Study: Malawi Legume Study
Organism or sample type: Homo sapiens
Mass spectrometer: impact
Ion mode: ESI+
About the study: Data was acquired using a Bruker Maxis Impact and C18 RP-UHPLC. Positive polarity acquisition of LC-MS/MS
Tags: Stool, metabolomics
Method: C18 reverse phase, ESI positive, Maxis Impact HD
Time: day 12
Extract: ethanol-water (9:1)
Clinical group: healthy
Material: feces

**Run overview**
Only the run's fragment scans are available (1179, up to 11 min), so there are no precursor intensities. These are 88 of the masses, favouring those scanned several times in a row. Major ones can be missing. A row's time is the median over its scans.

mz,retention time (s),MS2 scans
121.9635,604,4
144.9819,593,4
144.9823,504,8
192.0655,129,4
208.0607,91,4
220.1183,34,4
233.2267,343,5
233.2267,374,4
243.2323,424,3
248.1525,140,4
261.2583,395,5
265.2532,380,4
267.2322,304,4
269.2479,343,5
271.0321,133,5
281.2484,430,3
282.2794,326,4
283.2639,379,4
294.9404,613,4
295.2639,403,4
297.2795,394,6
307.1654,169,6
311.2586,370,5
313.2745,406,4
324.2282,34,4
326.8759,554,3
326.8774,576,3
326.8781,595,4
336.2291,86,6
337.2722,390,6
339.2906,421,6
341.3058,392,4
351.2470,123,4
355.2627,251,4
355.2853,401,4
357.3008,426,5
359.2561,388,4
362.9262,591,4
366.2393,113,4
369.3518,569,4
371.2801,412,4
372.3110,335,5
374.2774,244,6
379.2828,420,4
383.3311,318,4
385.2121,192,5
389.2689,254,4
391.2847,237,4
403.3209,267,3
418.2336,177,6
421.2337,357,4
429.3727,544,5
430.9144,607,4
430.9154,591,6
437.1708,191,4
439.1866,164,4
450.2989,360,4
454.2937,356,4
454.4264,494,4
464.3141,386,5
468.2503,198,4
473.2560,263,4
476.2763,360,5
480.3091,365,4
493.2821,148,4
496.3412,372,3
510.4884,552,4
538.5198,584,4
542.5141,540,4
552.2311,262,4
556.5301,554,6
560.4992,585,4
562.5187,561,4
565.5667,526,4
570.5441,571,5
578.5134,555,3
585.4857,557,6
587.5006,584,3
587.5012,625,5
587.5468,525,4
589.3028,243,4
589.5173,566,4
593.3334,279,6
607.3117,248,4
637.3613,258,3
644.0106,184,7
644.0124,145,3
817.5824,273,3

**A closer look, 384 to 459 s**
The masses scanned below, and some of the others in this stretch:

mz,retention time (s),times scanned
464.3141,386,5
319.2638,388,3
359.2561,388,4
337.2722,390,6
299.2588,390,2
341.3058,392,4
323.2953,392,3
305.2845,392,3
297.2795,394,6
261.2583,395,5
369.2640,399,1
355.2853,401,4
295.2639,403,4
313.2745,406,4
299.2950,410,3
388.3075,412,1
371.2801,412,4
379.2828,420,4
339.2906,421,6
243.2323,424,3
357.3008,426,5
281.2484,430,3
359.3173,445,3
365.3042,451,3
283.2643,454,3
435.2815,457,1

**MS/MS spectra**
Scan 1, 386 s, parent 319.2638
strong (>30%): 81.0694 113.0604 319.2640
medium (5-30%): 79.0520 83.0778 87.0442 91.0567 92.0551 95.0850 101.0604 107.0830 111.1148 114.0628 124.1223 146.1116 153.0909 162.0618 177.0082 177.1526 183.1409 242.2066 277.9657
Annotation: The ion is C21H35O2+.
Ranked candidates for C21H34O2 [M+H]+:
  3alpha-hydroxy-5alpha-pregnan-20-one, CC(=O)C1CCC2C3CCC4CC(O)CCC4(C)C3CCC12C: 0.21
  CCOC(=O)C=C(CC=C(C)C)CCC=C(C)CCC=C(C)C: 0.06
  5alpha-pregnan-20beta-ol-3-one, CC(O)C1CCC2C3CCC4CC(=O)CCC4(C)C3CCC12C: 0.05
  something else: 0.68

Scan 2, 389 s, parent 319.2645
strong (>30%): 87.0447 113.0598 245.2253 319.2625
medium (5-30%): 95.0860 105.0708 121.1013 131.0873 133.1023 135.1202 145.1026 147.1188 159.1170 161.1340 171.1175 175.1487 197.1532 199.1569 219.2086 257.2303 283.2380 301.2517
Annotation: Fragments: 245.2253 C18H29+, 121.1013 C9H13+, 113.0598 C6H9O2+, 87.0447 C4H7O2+. The ion is C21H35O2+.

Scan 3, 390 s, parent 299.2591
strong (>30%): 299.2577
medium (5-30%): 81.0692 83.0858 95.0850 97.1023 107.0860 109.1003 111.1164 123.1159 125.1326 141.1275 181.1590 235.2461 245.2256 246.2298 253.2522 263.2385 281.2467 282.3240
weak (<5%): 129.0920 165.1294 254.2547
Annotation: The ion is C18H35O3+.

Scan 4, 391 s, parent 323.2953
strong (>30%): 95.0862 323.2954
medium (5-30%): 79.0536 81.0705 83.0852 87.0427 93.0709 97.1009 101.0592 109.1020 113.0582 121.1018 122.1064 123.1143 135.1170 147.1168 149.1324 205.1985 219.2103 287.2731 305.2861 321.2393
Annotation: Assigned product ions: 287.2731 C21H35+, 95.0862 C7H11+, 81.0705 C6H9+. The ion is C21H39O2+.

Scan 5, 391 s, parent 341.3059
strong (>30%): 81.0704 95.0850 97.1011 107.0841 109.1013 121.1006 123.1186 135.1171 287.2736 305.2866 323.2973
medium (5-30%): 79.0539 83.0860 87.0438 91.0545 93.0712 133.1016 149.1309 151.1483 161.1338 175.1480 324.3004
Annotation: Assigned product ions: 323.2973 C21H39O2+, 121.1006 C9H13+. Ion C21H41O3+, likely [M+H]+ of C21H40O3; structure open.
Ranked candidates for C21H40O3 [M+H]+:
  henicosa-12,15-diene-1,2,4-triol, CCCCCC=CCC=CCCCCCCCC(O)CC(O)CO: 0.27
  henicosa-12,15-diene-1,2,3-triol, CCCCCC=CCC=CCCCCCCCCC(O)C(O)CO: 0.05
  something else: 0.68

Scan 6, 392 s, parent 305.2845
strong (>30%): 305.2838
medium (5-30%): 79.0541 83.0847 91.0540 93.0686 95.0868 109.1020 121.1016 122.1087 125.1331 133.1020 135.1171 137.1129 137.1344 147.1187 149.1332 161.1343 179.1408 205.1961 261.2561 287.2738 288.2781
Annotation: Comes out with scan 5, and together they fit one molecule, C21H40O3, as [M+H]+ there and [M+H-2H2O]+ here. The ion is then C21H37O+.

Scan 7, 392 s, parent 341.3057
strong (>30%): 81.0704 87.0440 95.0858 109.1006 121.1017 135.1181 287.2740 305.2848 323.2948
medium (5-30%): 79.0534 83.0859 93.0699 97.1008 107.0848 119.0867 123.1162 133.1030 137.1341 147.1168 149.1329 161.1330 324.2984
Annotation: Ion C21H41O3+, likely [M+H]+ of C21H40O3; structure open.
Ranked candidates for C21H40O3 [M+H]+:
  henicosa-12,15-diene-1,2,4-triol, CCCCCC=CCC=CCCCCCCCC(O)CC(O)CO: 0.27
  henicosa-12,15-diene-1,2,3-triol, CCCCCC=CCC=CCCCCCCCCC(O)C(O)CO: 0.05
  something else: 0.68

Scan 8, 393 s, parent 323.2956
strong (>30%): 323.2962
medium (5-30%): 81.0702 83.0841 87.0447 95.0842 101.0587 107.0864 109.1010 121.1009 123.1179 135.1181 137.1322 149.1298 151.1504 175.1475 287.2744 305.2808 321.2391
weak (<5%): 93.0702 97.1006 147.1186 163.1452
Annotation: Appears at about the same time as scan 5, and the two masses fit one molecule, C21H40O3, as [M+H]+ there and [M+H-H2O]+ here. So this ion is probably C21H39O2+.

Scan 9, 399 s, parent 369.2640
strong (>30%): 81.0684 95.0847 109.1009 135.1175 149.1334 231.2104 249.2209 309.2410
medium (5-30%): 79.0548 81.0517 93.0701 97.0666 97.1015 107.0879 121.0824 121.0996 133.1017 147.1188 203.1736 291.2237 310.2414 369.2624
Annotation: Assigned product ions: 231.2104 C17H27+, 149.1334 C11H17+. Best ion formula, uncertain: C21H37O5+.

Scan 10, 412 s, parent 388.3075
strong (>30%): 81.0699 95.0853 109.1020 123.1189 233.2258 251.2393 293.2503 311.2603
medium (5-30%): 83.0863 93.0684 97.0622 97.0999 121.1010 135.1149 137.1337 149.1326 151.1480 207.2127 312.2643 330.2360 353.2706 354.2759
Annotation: Fragment formulas: 311.2603 C19H35O3+, 81.0699 C6H9+. [M+NH4]+ of C21H38O5; a weak lead is 1,4r-diacetoxy-2r-hydroxy-n-heptadeca-16-ene, C=CCCCCCCCCCCCC(CC(O)COC(C)=O)OC(C)=O or something close to it. Class: Fatty Acyls.
Ranked candidates for C21H38O5 [M+NH4]+:
  1,4r-diacetoxy-2r-hydroxy-n-heptadeca-16-ene, C=CCCCCCCCCCCCC(CC(O)COC(C)=O)OC(C)=O: 0.30
  [(2R,4R)-2-acetyloxy-1-hydroxyheptadec-16-en-4-yl] acetate, C=CCCCCCCCCCCCC(CC(CO)OC(C)=O)OC(C)=O: 0.12
  (9-acetyloxy-17-oxoheptadecan-8-yl) acetate, CCCCCCCC(OC(C)=O)C(CCCCCCCC=O)OC(C)=O: 0.06
  1,2r-diacetoxy-4r-hydroxy-n-heptadeca-16-ene, C=CCCCCCCCCCCCC(O)CC(COC(C)=O)OC(C)=O: 0.05
  something else: 0.47

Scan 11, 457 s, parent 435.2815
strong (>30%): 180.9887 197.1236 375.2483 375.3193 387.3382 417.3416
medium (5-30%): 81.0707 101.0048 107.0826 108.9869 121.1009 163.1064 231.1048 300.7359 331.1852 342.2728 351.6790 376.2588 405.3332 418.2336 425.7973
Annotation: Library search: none. No confident formula. Low-mass fragments fit 121.1009 C9H13+, 81.0707 C6H9+.

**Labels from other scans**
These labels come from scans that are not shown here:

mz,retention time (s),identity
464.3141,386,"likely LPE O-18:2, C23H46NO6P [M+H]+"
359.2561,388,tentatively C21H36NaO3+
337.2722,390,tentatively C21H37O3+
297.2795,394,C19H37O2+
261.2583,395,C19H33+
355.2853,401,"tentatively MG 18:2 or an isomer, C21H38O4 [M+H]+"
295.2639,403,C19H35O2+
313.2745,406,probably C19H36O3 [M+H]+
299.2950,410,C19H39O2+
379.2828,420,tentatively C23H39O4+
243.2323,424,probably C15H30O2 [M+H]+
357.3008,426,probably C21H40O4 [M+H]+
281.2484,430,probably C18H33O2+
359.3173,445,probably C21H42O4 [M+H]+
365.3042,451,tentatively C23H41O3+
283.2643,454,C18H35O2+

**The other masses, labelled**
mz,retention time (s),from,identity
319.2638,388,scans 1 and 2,C21H35O2+
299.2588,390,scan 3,C18H35O3+
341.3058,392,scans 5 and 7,probably C21H40O3 [M+H]+
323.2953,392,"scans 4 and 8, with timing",probably [M+H-H2O]+ of the molecule that gives 341.3058 (C21H40O3)
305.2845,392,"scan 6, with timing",probably [M+H-2H2O]+ of the molecule that gives 341.3058 (C21H40O3)
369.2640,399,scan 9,tentatively C21H37O5+
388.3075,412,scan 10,"tentatively 1,4r-diacetoxy-2r-hydroxy-n-heptadeca-16-ene or an isomer, C21H38O5 [M+NH4]+"
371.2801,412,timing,"probably [M+H]+ of the molecule that gives 388.3075 (tentatively 1,4r-diacetoxy-2r-hydroxy-n-heptadeca-16-ene or an isomer)"
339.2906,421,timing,probably [M+H-H2O]+ of the molecule that gives 357.3008 (C21H40O4)
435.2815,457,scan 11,unlabelled

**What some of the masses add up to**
- At 392 s, 3 masses probably come from one molecule, C21H40O3: 341.3058 [M+H]+, 323.2953 [M+H-H2O]+ and 305.2845 [M+H-2H2O]+.
- At 412 s, 2 masses probably come from one molecule, tentatively 1,4r-diacetoxy-2r-hydroxy-n-heptadeca-16-ene or an isomer (C21H38O5): 388.3075 [M+NH4]+ and 371.2801 [M+H]+.
- At 426 s, 2 masses probably come from one molecule, C21H40O4: 357.3008 [M+H]+ and 339.2906 [M+H-H2O]+.